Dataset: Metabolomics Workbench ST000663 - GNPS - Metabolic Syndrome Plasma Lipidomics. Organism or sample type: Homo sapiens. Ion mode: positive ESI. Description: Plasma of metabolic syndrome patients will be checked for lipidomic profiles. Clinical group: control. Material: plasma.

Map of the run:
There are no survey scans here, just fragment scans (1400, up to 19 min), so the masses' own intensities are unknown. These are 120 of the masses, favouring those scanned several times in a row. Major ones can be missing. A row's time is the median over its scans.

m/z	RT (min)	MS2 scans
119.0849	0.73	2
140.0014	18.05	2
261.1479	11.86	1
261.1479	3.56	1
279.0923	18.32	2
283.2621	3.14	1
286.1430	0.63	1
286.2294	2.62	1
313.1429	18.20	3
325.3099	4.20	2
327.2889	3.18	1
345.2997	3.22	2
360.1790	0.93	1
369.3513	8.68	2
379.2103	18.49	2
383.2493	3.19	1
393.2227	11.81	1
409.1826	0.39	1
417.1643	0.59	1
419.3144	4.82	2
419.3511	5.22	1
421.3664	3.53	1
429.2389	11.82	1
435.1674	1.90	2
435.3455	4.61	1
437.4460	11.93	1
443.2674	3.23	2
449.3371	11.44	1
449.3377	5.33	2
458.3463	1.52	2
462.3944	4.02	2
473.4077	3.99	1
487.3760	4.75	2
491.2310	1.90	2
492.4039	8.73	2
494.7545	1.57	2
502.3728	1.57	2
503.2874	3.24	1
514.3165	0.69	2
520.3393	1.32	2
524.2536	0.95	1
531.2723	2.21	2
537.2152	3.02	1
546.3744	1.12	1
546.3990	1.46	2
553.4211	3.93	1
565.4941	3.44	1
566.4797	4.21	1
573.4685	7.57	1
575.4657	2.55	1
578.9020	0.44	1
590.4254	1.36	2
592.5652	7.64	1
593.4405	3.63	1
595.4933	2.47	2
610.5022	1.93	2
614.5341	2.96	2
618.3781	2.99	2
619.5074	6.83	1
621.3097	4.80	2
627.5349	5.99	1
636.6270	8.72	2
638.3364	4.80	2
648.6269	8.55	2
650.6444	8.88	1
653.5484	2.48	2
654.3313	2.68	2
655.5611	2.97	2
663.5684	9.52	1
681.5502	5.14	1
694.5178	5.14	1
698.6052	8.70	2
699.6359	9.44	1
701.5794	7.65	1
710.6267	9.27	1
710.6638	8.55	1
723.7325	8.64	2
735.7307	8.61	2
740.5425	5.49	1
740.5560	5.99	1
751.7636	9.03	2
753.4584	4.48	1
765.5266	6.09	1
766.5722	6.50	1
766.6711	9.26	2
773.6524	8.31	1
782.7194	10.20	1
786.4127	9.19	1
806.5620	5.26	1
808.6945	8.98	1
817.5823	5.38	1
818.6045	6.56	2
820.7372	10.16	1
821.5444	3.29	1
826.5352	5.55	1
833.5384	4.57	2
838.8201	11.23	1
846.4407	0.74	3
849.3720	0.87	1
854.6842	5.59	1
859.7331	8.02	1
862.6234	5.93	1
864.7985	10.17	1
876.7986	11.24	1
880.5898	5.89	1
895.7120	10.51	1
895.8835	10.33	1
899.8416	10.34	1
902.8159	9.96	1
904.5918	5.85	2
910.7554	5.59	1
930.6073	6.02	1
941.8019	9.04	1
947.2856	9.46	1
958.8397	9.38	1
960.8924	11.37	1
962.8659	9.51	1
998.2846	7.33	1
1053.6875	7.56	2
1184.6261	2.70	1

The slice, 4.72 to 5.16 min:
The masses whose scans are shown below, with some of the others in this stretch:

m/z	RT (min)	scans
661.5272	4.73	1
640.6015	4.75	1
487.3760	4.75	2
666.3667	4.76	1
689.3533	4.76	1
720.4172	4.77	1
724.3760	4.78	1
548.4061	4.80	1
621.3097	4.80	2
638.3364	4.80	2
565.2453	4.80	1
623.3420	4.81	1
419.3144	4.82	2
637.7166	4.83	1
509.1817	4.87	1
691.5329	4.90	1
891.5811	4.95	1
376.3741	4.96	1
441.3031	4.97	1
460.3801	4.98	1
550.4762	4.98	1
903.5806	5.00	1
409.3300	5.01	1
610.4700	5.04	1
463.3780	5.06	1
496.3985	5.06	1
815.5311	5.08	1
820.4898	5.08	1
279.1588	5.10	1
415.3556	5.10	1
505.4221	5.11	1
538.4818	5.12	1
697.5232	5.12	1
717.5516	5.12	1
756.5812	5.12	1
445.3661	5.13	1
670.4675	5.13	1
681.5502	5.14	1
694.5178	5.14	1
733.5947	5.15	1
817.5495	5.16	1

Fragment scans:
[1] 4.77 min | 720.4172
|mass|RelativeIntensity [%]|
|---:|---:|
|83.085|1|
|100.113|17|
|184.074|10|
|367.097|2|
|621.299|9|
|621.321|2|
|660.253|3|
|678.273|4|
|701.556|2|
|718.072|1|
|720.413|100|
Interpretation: Low-mass fragments fit 100.113 C6H14N+, 83.085 C6H11+.

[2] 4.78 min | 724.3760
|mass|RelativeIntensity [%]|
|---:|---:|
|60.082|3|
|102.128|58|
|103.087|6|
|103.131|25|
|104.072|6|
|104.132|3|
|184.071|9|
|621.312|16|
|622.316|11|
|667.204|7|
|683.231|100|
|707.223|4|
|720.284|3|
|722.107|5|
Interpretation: Low-mass fragments fit 103.087 C4H11N2O+, 102.128 C6H16N+.

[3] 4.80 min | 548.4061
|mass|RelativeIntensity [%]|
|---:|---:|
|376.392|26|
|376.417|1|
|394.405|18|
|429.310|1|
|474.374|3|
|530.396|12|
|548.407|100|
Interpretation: Candidate ion formulas, none certain: C34H55NNaO3+ 0.19. Precursor loses H2O to 530.396.

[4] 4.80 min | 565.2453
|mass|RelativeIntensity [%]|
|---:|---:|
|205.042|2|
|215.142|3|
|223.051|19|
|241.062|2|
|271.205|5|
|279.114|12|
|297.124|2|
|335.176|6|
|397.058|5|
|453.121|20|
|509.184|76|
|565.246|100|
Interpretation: Tentative composition C29H43O7P2+.
Peaks: 223.051: C11H12O3P+; 271.205: C19H27O+; 279.114: C15H20O3P+; 509.184: C25H35O7P2+ (loss of C4H8); 565.246: C29H43O7P2+ (precursor)

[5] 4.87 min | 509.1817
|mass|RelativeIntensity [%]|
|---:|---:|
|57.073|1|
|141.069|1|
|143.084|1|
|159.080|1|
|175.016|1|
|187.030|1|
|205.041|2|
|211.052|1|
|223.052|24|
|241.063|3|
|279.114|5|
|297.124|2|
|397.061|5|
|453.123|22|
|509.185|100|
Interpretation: Reads as metal adduct ion.

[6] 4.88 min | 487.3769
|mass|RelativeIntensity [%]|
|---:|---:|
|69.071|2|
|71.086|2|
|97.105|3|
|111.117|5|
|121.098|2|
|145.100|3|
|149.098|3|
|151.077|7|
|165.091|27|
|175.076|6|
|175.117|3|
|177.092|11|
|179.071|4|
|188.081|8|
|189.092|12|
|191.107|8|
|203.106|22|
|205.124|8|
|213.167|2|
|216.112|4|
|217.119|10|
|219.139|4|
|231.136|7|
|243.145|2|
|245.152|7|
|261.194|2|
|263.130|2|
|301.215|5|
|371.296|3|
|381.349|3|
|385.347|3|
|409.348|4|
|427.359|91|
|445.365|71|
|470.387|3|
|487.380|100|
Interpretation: The ion is C31H51O4+. Class: Prenol lipids.
Peaks: 111.117: C8H15+; 165.091: C10H13O2+; 175.076: C11H11O2+; 177.092: C11H13O2+; 179.071: C10H11O3+; 191.107: C12H15O2+; 205.124: C13H17O2+; 219.139: C14H19O2+; 409.348: C29H45O+ (loss of C2H6O3); 427.359: C29H47O2+ (loss of C2H4O2); 487.380: C31H51O4+ (precursor)

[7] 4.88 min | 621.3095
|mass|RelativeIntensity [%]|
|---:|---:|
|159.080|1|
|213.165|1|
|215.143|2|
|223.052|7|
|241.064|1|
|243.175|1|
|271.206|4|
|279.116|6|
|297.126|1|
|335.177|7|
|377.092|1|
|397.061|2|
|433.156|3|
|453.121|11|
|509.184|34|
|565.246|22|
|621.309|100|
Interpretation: C33H51O7P2+; most likely C33H50O7P2 as [M+H]+. No structure assigned. Class: Benzene and substituted derivatives.
Peaks: 215.143: C15H19O+; 223.052: C11H12O3P+; 271.206: C19H27O+; 279.116: C15H20O3P+; 397.061: C17H19O7P2+; 433.156: C19H31O7P2+; 565.246: C29H43O7P2+ (loss of C4H8); 621.309: C33H51O7P2+ (precursor)

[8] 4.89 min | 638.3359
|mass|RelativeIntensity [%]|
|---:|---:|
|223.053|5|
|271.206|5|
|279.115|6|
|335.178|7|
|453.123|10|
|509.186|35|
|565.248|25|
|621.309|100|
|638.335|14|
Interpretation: Elutes with scan 7, and the two masses fit one molecule, C33H50O7P2, as [M+H]+ there and [M+NH4]+ here. So this ion is probably C33H54NO7P2+.
Peaks: 223.053: C11H12O3P+; 271.206: C19H27O+; 279.115: C15H20O3P+; 335.178: C19H28O3P+; 453.123: C21H27O7P2+; 509.186: C25H35O7P2+; 565.248: C29H43O7P2+ (loss of C4H11N); 621.309: C33H51O7P2+ (loss of NH3); 638.335: C33H54NO7P2+ (precursor)
Chance of each structure for C33H50O7P2 [M+NH4]+: CC(C)(C)c1ccc(OP2OCC3(CO2)COP(=O)(Oc2ccc(C(C)(C)C)cc2C(C)(C)C)OC3)c(C(C)(C)C)c1 (39%); not listed (61%)

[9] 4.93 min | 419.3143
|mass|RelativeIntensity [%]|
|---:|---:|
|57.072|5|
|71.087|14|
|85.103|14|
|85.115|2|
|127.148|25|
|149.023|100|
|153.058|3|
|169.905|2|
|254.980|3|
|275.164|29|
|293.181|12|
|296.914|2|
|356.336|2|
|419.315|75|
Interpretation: The ion is C26H43O4+. Class: Benzene and substituted derivatives. A better scan would help confirm this.
Peaks: 127.148: C9H19+; 149.023: C8H5O3+; 275.164: C17H23O3+; 419.315: C26H43O4+ (precursor)
Chance of each structure for C26H42O4 [M+H]+: Diisononyl phthalate, CC(C)CCCCCCOC(=O)c1ccccc1C(=O)OCCCCCCC(C)C (14%); Octyl decyl phthalate, CCCCCCCCCCOC(=O)c1ccccc1C(=O)OCCCCCCCC (4%); Dinonyl phthalate, CCCCCCCCCOC(=O)c1ccccc1C(=O)OCCCCCCCCC (3%); not listed (79%)

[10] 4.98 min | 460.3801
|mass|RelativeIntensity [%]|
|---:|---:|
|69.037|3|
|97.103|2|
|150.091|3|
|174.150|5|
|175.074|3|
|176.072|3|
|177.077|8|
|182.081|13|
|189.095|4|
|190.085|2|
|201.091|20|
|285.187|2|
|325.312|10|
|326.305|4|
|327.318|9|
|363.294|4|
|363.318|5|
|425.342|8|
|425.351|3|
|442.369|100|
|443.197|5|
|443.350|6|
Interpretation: The ion is C29H50NO3+.
Peaks: 174.150: C9H20NO2+; 182.081: C9H12NO3+; 201.091: C13H13O2+; 325.312: C21H41O2+; 425.342: C29H45O2+ (loss of H2O + NH3); 442.369: C29H48NO2+ (loss of H2O)

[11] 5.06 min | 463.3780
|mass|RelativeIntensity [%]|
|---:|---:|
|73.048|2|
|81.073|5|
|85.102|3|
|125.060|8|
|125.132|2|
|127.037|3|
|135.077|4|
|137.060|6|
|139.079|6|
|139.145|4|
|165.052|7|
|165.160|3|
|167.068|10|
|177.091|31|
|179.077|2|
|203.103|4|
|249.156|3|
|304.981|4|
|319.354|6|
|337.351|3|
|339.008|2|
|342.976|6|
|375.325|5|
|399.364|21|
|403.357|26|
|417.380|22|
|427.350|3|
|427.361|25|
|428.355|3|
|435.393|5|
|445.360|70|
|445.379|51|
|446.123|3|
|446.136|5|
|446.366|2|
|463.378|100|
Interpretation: Tentative composition C29H51O4+.

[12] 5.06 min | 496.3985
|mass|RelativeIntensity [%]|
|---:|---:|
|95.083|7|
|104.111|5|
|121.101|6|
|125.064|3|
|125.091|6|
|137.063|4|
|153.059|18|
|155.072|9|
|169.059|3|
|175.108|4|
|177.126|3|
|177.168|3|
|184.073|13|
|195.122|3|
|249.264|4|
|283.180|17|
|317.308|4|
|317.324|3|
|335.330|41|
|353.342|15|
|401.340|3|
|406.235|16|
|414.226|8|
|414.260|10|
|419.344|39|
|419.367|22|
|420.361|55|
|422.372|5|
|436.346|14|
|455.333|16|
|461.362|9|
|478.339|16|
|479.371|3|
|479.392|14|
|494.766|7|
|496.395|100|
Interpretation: Precursor loses H2O + NH3 to 461.362. Low-mass fragments fit 121.101 C9H13+.

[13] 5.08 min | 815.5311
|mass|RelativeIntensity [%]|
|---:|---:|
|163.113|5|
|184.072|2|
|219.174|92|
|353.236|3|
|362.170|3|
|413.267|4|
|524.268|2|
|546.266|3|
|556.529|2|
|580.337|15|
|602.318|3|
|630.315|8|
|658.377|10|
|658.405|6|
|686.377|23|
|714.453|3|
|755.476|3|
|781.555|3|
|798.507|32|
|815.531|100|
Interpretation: Precursor loses NH3 to 798.507. Low-mass fragments fit 163.113 C11H15O+.

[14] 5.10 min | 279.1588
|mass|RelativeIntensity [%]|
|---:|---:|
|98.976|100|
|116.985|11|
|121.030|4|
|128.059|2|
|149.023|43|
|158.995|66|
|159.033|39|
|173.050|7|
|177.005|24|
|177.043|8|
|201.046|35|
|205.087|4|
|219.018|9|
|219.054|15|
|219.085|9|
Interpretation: Probably not a sample metabolite as such: calcium adduct ion, CaC10H27N2O4+.

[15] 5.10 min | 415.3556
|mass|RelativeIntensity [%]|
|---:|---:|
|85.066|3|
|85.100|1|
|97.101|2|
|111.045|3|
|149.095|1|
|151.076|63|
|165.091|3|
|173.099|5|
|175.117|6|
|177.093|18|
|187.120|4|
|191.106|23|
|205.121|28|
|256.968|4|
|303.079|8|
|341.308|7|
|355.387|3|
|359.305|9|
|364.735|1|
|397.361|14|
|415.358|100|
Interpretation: The ion is C28H47O2+. A better scan would help confirm this.
Peaks: 85.066: C5H9O+; 111.045: C6H7O2+; 151.076: C9H11O2+; 165.091: C10H13O2+; 191.106: C12H15O2+; 415.358: C28H47O2+ (precursor)
Chance of each structure for C28H46O2 [M+H]+: CC(C)=CCCC(C)CCCC(C)CCCC1(C)CCc2cc(O)c(C)c(C)c2O1 (15%); CC(=CCCC(C)CCCC1(C)CCc2c(C)c(O)cc(C)c2O1)CCCC(C)C (7%); CC(=CCC1=CC(=O)C(C)=C(C)C1=O)CCCC(C)CCCC(C)CCCC(C)C (6%); not listed (72%)

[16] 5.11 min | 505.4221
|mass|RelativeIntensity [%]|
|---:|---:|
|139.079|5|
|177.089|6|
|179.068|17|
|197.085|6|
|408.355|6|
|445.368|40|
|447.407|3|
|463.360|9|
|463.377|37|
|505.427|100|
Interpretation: Candidate ion formulas, none certain: C30H58NaO4+ 0.12. Precursor loses C3H6 to 463.377.

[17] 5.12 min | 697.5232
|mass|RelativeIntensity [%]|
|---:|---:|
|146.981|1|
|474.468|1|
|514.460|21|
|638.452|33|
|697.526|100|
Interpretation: [M+Na]+ of SM 32:1;O2, C37H75N2O6P.
Peaks: 514.460: C32H61NNaO2+; 638.452: C34H66NNaO6P+ (loss of C3H9N); 697.526: C37H75N2NaO6P+ (precursor)

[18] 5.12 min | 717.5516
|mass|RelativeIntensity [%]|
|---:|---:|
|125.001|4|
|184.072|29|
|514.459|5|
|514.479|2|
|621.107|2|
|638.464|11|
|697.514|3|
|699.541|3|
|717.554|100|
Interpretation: Tentative composition C39H78N2O7P+. A better scan would help confirm this.

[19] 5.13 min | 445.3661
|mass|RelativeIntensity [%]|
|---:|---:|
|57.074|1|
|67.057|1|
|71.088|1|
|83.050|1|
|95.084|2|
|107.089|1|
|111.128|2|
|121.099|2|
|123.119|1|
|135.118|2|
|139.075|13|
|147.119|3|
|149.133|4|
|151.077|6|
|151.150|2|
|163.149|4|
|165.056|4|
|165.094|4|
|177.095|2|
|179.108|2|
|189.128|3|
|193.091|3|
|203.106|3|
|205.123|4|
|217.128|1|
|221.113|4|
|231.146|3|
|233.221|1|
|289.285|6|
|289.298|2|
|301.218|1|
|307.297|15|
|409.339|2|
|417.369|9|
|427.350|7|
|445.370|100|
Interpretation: The ion is C29H49O3+. A better scan would help confirm this.

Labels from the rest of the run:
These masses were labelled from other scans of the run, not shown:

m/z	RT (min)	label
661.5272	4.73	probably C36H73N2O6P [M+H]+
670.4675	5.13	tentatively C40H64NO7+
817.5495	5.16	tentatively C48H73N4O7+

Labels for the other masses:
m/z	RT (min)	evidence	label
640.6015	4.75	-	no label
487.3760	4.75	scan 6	C31H51O4+
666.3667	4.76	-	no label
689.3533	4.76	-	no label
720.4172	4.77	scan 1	no label
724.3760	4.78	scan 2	no label
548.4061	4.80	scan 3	no label
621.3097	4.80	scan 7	probably C33H50O7P2 [M+H]+
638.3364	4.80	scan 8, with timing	probably [M+NH4]+ of the molecule that gives 621.3097 (C33H50O7P2)
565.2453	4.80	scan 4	tentatively C29H43O7P2+
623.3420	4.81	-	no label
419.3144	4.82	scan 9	probably C26H43O4+
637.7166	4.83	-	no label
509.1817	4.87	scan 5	probably a metal adduct ion
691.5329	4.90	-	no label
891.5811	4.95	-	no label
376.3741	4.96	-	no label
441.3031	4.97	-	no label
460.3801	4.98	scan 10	C29H50NO3+
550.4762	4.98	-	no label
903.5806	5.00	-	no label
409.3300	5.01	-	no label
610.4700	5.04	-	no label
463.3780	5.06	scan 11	tentatively C29H51O4+
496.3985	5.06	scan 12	no label
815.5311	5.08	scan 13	no label
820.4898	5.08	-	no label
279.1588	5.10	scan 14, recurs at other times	probably a calcium adduct ion (perhaps background, or a peak's tail)
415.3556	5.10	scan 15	probably C28H47O2+
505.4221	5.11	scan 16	no label
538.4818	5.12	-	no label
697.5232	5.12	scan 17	SM 32:1;O2, C37H75N2O6P [M+Na]+
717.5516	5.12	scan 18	tentatively C39H78N2O7P+
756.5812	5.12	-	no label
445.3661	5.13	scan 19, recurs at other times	probably C29H49O3+ (perhaps background, or a peak's tail)
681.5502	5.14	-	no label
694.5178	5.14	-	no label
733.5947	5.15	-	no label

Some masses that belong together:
- At 4.80 min, 2 masses probably come from one molecule, C33H50O7P2: 621.3097 [M+H]+ and 638.3364 [M+NH4]+.